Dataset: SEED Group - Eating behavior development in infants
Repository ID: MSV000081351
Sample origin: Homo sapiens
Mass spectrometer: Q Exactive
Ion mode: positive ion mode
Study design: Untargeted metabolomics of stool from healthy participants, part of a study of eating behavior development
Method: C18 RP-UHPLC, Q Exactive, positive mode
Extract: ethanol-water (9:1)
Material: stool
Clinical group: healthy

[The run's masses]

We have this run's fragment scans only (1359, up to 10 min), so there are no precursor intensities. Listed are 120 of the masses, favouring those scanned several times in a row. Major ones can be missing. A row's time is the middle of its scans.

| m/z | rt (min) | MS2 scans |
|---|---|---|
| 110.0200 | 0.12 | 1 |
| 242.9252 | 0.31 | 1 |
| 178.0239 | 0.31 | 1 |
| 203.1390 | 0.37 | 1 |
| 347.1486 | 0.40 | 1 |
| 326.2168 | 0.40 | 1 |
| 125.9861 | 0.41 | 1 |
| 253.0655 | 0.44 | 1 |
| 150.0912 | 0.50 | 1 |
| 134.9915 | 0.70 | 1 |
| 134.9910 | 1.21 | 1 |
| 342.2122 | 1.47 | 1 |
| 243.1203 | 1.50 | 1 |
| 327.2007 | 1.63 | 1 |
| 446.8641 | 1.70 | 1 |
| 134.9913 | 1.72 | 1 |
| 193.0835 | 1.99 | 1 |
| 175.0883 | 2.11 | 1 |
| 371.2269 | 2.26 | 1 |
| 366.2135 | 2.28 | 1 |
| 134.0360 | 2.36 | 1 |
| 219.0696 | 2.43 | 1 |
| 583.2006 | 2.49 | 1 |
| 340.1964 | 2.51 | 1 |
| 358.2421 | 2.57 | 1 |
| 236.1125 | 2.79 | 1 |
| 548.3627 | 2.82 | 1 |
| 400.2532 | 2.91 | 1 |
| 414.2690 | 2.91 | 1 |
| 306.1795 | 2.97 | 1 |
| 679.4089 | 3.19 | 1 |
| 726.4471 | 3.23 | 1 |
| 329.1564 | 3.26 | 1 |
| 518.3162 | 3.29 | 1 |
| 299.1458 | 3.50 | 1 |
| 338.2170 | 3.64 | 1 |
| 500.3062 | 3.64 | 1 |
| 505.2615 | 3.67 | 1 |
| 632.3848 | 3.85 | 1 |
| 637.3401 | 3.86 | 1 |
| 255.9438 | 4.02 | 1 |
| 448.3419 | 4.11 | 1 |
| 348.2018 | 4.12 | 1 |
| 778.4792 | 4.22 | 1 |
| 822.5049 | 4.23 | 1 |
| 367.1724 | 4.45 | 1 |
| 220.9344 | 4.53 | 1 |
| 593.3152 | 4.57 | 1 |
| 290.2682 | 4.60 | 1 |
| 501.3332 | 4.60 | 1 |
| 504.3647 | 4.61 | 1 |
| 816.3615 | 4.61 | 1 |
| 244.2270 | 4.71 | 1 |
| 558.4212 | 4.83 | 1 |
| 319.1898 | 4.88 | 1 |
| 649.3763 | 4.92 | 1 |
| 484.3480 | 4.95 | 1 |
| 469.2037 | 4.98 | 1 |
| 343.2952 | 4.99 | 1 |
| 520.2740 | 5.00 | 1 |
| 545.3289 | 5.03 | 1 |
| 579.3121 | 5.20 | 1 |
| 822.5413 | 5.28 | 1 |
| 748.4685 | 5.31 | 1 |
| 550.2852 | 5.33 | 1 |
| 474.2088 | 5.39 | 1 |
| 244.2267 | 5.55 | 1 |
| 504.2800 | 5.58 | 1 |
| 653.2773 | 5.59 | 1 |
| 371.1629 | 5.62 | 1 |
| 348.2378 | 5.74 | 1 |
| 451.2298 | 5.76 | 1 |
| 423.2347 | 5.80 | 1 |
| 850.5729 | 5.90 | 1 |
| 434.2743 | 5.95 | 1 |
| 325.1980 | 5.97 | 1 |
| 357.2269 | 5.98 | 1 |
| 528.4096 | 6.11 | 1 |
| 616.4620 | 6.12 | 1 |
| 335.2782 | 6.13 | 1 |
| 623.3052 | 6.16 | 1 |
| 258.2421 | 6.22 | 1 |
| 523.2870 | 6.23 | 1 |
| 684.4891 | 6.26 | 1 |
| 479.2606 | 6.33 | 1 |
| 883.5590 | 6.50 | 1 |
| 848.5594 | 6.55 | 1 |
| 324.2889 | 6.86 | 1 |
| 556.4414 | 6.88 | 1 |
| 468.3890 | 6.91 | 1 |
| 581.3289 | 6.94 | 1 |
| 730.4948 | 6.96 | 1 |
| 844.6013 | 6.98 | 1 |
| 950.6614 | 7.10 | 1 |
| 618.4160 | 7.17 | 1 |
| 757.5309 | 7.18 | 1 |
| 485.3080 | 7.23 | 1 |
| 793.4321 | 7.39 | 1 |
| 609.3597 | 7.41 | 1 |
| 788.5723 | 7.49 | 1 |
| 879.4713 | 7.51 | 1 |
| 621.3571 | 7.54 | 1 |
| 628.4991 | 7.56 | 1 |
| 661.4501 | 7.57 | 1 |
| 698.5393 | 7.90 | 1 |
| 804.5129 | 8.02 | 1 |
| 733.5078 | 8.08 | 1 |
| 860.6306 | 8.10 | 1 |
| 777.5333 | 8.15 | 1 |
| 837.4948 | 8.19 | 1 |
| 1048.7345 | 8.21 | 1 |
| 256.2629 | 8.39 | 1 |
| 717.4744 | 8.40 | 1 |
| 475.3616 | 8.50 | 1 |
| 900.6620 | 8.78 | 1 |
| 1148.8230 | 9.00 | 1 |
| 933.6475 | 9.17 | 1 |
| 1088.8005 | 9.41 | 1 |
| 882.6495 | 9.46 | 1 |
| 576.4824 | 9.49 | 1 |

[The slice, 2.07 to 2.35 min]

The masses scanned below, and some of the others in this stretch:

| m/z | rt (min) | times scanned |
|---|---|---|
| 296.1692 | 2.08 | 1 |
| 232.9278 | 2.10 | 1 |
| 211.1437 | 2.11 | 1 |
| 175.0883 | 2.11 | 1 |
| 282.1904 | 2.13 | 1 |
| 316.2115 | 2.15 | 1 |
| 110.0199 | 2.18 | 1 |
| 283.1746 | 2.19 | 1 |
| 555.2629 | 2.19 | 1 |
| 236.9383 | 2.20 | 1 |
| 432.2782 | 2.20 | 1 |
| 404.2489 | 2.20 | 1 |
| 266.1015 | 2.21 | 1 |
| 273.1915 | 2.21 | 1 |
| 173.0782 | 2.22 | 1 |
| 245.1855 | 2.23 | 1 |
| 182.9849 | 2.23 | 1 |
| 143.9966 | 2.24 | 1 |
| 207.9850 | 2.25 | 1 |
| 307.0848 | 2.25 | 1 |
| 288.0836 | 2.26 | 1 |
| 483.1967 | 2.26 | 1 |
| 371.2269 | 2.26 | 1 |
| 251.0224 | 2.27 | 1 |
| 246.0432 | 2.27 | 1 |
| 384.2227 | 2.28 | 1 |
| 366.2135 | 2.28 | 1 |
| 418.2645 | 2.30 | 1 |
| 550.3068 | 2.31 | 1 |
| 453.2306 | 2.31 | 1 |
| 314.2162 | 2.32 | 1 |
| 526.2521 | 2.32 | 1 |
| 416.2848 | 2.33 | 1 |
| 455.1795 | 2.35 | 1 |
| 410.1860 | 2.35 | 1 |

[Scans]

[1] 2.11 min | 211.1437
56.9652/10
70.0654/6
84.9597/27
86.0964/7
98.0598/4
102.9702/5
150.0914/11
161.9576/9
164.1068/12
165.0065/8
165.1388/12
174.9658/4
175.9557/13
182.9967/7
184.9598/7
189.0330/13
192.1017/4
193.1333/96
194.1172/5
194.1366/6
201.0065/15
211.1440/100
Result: The ion is C11H19N2O2+. Confidence 0.94.
Peaks: 70.0654 C4H8N+ (C7H11NO2 lost); 86.0964 C5H12N+ (C6H7NO2 lost); 98.0598 C5H8NO+ (C6H11NO lost); 150.0914 C9H12NO+ (C2H7NO lost); 164.1068 C10H14NO+ (CH5NO lost); 165.1388 C10H17N2+ (CH2O2 lost); 193.1333 C11H17N2O+ (H2O lost); 194.1172 C11H16NO2+ (NH3 lost); 211.1440 precursor

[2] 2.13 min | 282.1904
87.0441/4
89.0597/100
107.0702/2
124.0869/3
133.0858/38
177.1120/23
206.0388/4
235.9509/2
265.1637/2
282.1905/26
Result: Likely 18-Crown-6, C1COCCOCCOCCOCCOCCO1 (C12H24O6, [M+NH4]+). Confidence 0.79. Class: Organooxygen compounds.
Structure candidates for C12H24O6 [M+NH4]+, most likely first: 18-Crown-6, C1COCCOCCOCCOCCOCCO1 (0.79); none of these (0.21)
Peaks: 89.0597 C4H9O2+ (C8H19NO4 lost); 177.1120 C8H17O4+ (C4H11NO2 lost); 282.1905 precursor

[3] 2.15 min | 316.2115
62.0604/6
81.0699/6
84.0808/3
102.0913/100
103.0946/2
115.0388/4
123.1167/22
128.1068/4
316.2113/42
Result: Likely formula C16H29NO5 ([M+H]+, ion C16H30NO5+). Confidence 0.91. Class: Fatty Acyls.
Structure candidates for C16H29NO5 [M+H]+, most likely first: COC(=O)CCC(=O)OCCN1C(C)(C)CC(O)CC1(C)C (0.11); CC1(C)CC(OC(=O)CCCC(=O)O)CC(C)(C)N1CCO (in silico) (0.03); COC(=O)CCC(=O)OC1CC(C)(C)N(CCO)C(C)(C)C1 (in silico) (0.03); none of these (0.83)
Peaks: 62.0604 C2H8NO+; 81.0699 C6H9+; 102.0913 C5H12NO+; 123.1167 C9H15+ (C7H15NO5 lost); 316.2113 precursor

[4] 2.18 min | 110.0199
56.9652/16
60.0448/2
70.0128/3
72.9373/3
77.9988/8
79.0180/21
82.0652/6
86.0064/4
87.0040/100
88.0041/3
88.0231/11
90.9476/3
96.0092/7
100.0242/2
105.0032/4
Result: Reads as inorganic or metal-containing ion. A better scan would help confirm this. Confidence 0.89.

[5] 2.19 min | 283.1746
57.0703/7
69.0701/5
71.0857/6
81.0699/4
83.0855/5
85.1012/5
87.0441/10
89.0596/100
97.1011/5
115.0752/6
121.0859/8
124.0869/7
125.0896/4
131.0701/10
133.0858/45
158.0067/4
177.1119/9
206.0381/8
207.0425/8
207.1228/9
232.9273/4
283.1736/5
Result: Likely Hexaethylene glycol, OCCOCCOCCOCCOCCOCCO (C12H26O7, [M+H]+). Confidence 0.78.
Structure candidates for C12H26O7 [M+H]+, most likely first: Hexaethylene glycol, OCCOCCOCCOCCOCCOCCO (0.78); none of these (0.22)
Peaks: 57.0703 C4H9+; 69.0701 C5H9+; 71.0857 C5H11+; 81.0699 C6H9+; 83.0855 C6H11+; 85.1012 C6H13+ (C6H14O7 lost); 87.0441 C4H7O2+; 89.0596 C4H9O2+ (C8H18O5 lost); 97.1011 C7H13+; 115.0752 C6H11O2+; 121.0859 C5H13O3+ (C7H14O4 lost); 131.0701 C6H11O3+; 177.1119 C8H17O4+ (C4H10O3 lost); 207.1228 C9H19O5+ (C3H8O2 lost); 283.1736 precursor

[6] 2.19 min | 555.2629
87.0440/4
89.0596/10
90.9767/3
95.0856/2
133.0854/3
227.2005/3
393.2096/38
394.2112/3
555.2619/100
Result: Likely formula C22H44O14 ([M+Na]+, ion C22H44NaO14+). Confidence 0.75.
Structure candidates for C22H44O14 [M+Na]+, most likely first: OCCOCCOCCOCCOCCOCCOCCOCCOC1OC(CO)C(O)C(O)C1O (in silico) (0.18); none of these (0.82)
Peaks: 87.0440 C4H7O2+; 89.0596 C4H9O2+; 95.0856 C7H11+; 227.2005 C14H27O2+; 393.2096 C16H34NaO9+ (C6H10O5 lost); 555.2619 precursor

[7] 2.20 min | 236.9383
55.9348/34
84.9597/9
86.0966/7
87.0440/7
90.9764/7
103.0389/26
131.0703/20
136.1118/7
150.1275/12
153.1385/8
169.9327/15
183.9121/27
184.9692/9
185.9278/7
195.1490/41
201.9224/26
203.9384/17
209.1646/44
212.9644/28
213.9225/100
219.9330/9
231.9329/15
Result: Reads as inorganic or metal-containing ion. Confidence 0.80.

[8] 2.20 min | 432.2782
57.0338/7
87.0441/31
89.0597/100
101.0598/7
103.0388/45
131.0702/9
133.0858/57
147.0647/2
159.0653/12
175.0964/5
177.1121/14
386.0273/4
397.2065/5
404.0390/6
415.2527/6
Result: Likely Nonaethylene glycol, OCCOCCOCCOCCOCCOCCOCCOCCOCCO (C18H38O10, [M+NH4]+). Confidence 0.83. Class: Organooxygen compounds.
Structure candidates for C18H38O10 [M+NH4]+, most likely first: Nonaethylene glycol, OCCOCCOCCOCCOCCOCCOCCOCCOCCO (0.83); none of these (0.17)
Peaks: 57.0338 C3H5O+; 87.0441 C4H7O2+; 89.0597 C4H9O2+; 101.0598 C5H9O2+; 103.0388 C4H7O3+; 131.0702 C6H11O3+; 159.0653 C7H11O4+; 175.0964 C8H15O4+; 177.1121 C8H17O4+; 415.2527 C18H39O10+ (NH3 lost)

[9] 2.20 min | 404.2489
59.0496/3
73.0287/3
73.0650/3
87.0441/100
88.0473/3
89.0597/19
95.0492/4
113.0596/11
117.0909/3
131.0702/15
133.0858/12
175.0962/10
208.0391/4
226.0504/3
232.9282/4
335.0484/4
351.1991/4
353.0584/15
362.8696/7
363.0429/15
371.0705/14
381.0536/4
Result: Tentative composition C16H38NO10+. Another ion of the same compound would help confirm this. Confidence 0.68.
Peaks: 87.0441 C4H7O2+; 89.0597 C4H9O2+; 113.0596 C6H9O2+; 131.0702 C6H11O3+; 175.0962 C8H15O4+

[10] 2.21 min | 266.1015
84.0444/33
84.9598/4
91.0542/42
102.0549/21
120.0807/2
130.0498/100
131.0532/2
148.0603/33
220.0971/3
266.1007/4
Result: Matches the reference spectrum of N-Phenylacetylglutamic acid. Formula C13H15NO5, ion [M+H]+, structure O=C(O)CCC(NC(=O)Cc1ccccc1)C(=O)O.
Peaks: 84.0444 C4H6NO+ (C9H10O4 lost); 91.0542 C7H7+ benzyl/tropylium; 102.0549 C4H8NO2+ (C9H8O3 lost); 130.0498 C5H8NO3+ (C8H8O2 lost); 148.0603 C5H10NO4+ (C8H6O lost); 220.0971 C12H14NO3+ (CH2O2 lost); 266.1007 precursor

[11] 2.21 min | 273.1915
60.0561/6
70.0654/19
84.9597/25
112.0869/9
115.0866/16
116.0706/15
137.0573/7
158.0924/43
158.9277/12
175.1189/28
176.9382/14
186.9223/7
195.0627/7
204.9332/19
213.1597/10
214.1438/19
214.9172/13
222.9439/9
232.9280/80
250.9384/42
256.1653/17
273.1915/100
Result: Tentative composition C12H25N4O3+. A better scan would help confirm this.

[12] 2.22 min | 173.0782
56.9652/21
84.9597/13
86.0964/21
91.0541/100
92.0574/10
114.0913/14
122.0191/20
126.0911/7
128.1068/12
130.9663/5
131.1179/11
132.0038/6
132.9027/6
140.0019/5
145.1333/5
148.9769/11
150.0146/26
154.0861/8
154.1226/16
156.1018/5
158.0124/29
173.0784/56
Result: Not annotated.

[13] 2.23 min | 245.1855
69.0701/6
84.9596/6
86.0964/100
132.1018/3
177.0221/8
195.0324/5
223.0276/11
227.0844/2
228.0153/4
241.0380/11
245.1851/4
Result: Likely formula C12H24N2O3 ([M+H]+, ion C12H25N2O3+). Confidence 0.92. Class: Carboxylic acids and derivatives. A better scan would help confirm this.
Peaks: 69.0701 C5H9+ (C7H16N2O3 lost); 86.0964 C5H12N+ (C7H13NO3 lost); 245.1851 precursor

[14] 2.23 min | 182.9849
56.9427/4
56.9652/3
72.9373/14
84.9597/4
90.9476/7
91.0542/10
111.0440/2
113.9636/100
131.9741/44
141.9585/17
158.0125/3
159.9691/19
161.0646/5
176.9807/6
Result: Reads as inorganic or metal-containing ion. Confidence 0.80.

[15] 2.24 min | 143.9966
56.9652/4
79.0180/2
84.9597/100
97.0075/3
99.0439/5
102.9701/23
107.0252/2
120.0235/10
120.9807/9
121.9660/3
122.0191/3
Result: Reads as inorganic or metal-containing ion. Confidence 0.80.

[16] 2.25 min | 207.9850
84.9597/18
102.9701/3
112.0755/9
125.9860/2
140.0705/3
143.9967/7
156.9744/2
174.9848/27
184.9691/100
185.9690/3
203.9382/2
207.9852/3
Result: Reads as inorganic or metal-containing ion. Confidence 0.80.

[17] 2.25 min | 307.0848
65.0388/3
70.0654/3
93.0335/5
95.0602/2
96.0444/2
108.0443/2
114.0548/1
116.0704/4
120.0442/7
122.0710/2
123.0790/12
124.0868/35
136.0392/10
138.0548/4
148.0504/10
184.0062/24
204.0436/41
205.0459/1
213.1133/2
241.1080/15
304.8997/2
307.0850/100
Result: Likely Cc1cc(C)nc(NS(=O)(=O)c2ccc(NC=O)cc2)n1 (C13H14N4O3S, [M+H]+). Confidence 0.73.
Structure candidates for C13H14N4O3S [M+H]+, most likely first: Cc1cc(C)nc(NS(=O)(=O)c2ccc(NC=O)cc2)n1 (0.73); none of these (0.27)
Peaks: 65.0388 C5H5+; 70.0654 C4H8N+; 93.0335 C6H5O+; 95.0602 C5H7N2+; 96.0444 C5H6NO+; 108.0443 C6H6NO+ (C7H9N3O2S lost); 116.0704 C5H10NO2+ (C8H5N3OS lost); 120.0442 C7H6NO+ (C6H9N3O2S lost); 122.0710 C6H8N3+ (C7H7NO3S lost); 123.0790 C6H9N3+•; 124.0868 C6H10N3+ (C7H5NO3S lost); 136.0392 C7H6NO2+ (C6H9N3OS lost); 138.0548 C7H8NO2+ (C6H7N3OS lost); 148.0504 C7H6N3O+ (C6H9NO2S lost); 184.0062 C7H6NO3S+ (C6H9N3 lost); 204.0436 C6H10N3O3S+ (C7H5N lost); 213.1133 C12H13N4+ (CH2O3S lost); 241.1080 C13H13N4O+ (H2O2S lost); 307.0850 precursor

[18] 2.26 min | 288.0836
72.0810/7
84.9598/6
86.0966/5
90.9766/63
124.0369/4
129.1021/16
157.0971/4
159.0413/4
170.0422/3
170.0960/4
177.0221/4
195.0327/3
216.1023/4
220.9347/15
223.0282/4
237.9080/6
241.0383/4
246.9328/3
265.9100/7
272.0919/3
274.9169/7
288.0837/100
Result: Comes out with scan 10, and the two masses fit one molecule, C13H15NO5, as [M+H]+ there and [M+Na]+ here. So this ion is probably C13H15NNaO5+.

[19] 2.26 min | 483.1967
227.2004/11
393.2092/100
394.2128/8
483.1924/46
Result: Formula candidates: C20H36O11P+, score 0.08.

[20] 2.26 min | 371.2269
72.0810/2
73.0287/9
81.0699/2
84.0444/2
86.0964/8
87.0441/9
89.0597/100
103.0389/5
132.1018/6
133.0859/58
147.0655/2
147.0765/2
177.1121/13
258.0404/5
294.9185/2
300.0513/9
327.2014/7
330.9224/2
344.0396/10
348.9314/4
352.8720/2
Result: Likely Octaethylene glycol, OCCOCCOCCOCCOCCOCCOCCOCCO (C16H34O9, [M+H]+). Confidence 0.87. Class: Organooxygen compounds.
Structure candidates for C16H34O9 [M+H]+, most likely first: Octaethylene glycol, OCCOCCOCCOCCOCCOCCOCCOCCO (0.87); none of these (0.13)
Peaks: 73.0287 C3H5O2+; 87.0441 C4H7O2+; 89.0597 C4H9O2+; 103.0389 C4H7O3+; 177.1121 C8H17O4+ (C8H18O5 lost); 327.2014 C14H31O8+ (C2H4O lost)

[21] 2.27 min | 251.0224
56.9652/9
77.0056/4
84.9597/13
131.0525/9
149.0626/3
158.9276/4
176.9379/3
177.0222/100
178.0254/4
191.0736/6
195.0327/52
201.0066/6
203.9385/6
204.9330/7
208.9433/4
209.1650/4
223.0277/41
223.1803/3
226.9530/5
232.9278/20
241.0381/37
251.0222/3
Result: Likely calcium adduct ion: CaC10H11O5+. Confidence 0.95.

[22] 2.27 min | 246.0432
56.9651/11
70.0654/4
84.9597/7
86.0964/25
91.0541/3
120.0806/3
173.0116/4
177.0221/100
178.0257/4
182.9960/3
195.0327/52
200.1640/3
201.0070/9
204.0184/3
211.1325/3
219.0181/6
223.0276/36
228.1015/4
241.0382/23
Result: Likely calcium adduct ion: CaC11H12NO3+. Confidence 0.63.

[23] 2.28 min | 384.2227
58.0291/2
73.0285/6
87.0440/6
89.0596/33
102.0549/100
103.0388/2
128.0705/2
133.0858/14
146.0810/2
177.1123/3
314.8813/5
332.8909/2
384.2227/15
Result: Likely formula C16H33NO9 ([M+H]+, ion C16H34NO9+). Confidence 0.99.
Structure candidates for C16H33NO9 [M+H]+, most likely first: CNC(=O)OCCOCCOCCOCCOCCOCCOCCO (0.24); NC(=O)COCCOCCOCCOCCOCCOCCOCCO (in silico) (0.12); none of these (0.64)
Peaks: 73.0285 C3H5O2+; 87.0440 C4H7O2+; 89.0596 C4H9O2+; 102.0549 C4H8NO2+; 384.2227 precursor

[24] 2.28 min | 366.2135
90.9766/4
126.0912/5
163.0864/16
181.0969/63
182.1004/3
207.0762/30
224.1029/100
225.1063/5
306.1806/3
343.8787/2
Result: Tentative composition C17H28N5O4+. Confidence 0.61.
Peaks: 126.0912 C7H12NO+; 163.0864 C9H11N2O+; 181.0969 C9H13N2O2+ (C8H15N3O2 lost); 207.0762 C10H11N2O3+ (C7H17N3O lost); 224.1029 C10H14N3O3+ (C7H14N2O lost)

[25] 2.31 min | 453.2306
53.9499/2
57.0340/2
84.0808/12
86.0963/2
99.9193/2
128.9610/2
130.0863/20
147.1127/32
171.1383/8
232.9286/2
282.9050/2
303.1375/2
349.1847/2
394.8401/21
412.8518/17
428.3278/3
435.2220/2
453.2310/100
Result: Tentative composition C19H34N4NaO7+. Another ion of the same compound would help confirm this. Confidence 0.69.
Peaks: 57.0340 C3H5O+; 84.0808 C5H10N+; 86.0963 C5H12N+; 130.0863 C6H12NO2+; 147.1127 C6H15N2O2+; 171.1383 C10H19O2+; 435.2220 C19H32N4NaO6+ (H2O lost); 453.2310 precursor

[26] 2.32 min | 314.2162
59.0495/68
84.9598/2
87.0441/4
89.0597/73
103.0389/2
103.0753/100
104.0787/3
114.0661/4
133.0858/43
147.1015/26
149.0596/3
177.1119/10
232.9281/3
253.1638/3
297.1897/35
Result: Likely hexaethylene glycol monomethyl ether, COCCOCCOCCOCCOCCOCCO (C13H28O7, [M+NH4]+). Confidence 0.78.
Structure candidates for C13H28O7 [M+NH4]+, most likely first: hexaethylene glycol monomethyl ether, COCCOCCOCCOCCOCCOCCO (0.78); none of these (0.22)
Peaks: 59.0495 C3H7O+; 89.0597 C4H9O2+; 103.0753 C5H11O2+; 147.1015 C7H15O3+; 297.1897 C13H29O7+ (NH3 lost)

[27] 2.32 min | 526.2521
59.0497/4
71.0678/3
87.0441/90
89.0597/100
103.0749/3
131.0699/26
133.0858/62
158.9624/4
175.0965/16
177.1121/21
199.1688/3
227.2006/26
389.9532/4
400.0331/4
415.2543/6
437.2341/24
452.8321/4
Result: Fragments with one fitting formula: 89.0597 C4H9O2+, 87.0441 C4H7O2+.

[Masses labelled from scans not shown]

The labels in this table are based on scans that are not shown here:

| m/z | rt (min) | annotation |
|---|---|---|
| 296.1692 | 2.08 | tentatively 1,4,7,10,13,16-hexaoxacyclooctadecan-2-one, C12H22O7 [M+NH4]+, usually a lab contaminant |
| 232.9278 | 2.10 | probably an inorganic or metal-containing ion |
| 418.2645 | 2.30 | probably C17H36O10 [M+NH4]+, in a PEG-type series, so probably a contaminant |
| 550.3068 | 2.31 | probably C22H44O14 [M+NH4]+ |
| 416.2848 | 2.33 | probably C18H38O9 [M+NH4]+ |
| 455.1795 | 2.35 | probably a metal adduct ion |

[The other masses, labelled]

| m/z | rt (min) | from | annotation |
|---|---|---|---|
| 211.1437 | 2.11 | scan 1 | C11H19N2O2+ |
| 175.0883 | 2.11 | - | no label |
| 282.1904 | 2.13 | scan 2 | likely 18-Crown-6, C12H24O6 [M+NH4]+, usually a lab contaminant |
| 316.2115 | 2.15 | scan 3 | probably C16H29NO5 [M+H]+ |
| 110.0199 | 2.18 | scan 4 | probably an inorganic or metal-containing ion |
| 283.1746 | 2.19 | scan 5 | likely Hexaethylene glycol, C12H26O7 [M+H]+, usually a lab contaminant |
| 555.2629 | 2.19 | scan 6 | probably C22H44O14 [M+Na]+ |
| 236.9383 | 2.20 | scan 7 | probably an inorganic or metal-containing ion |
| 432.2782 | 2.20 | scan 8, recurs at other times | likely Nonaethylene glycol, C18H38O10 [M+NH4]+, usually a lab contaminant (perhaps background, or a peak's tail) |
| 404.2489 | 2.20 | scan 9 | tentatively C16H38NO10+ |
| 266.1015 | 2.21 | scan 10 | putatively N-Phenylacetylglutamic acid, C13H15NO5 [M+H]+ |
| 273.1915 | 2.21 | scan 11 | tentatively C12H25N4O3+ |
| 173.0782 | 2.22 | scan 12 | no label |
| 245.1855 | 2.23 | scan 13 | probably C12H24N2O3 [M+H]+ |
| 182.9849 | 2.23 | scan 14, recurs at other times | probably an inorganic or metal-containing ion (perhaps background, or a peak's tail) |
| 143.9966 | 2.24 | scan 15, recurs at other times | probably an inorganic or metal-containing ion (perhaps background, or a peak's tail) |
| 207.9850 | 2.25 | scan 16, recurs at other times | probably an inorganic or metal-containing ion (perhaps background, or a peak's tail) |
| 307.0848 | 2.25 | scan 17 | likely Cc1cc(C)nc(NS(=O)(=O)c2ccc(NC=O)cc2)n1, C13H14N4O3S [M+H]+ |
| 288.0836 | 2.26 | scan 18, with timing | probably [M+Na]+ of the molecule that gives 266.1015 (putatively N-Phenylacetylglutamic acid) |
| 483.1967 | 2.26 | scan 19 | no label |
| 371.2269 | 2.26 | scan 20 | likely Octaethylene glycol, C16H34O9 [M+H]+, usually a lab contaminant |
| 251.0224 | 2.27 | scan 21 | probably a calcium adduct ion |
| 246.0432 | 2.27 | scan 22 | probably a calcium adduct ion |
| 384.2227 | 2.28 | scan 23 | probably C16H33NO9 [M+H]+ |
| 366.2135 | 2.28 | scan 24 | tentatively C17H28N5O4+ |
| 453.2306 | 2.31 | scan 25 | tentatively C19H34N4NaO7+ |
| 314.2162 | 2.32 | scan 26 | likely hexaethylene glycol monomethyl ether, C13H28O7 [M+NH4]+, usually a lab contaminant |
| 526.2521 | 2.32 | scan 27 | no label |
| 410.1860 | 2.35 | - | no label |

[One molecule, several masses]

- At 2.21 min, 2 masses probably come from one molecule, putatively N-Phenylacetylglutamic acid (C13H15NO5): 266.1015 [M+H]+ and 288.0836 [M+Na]+.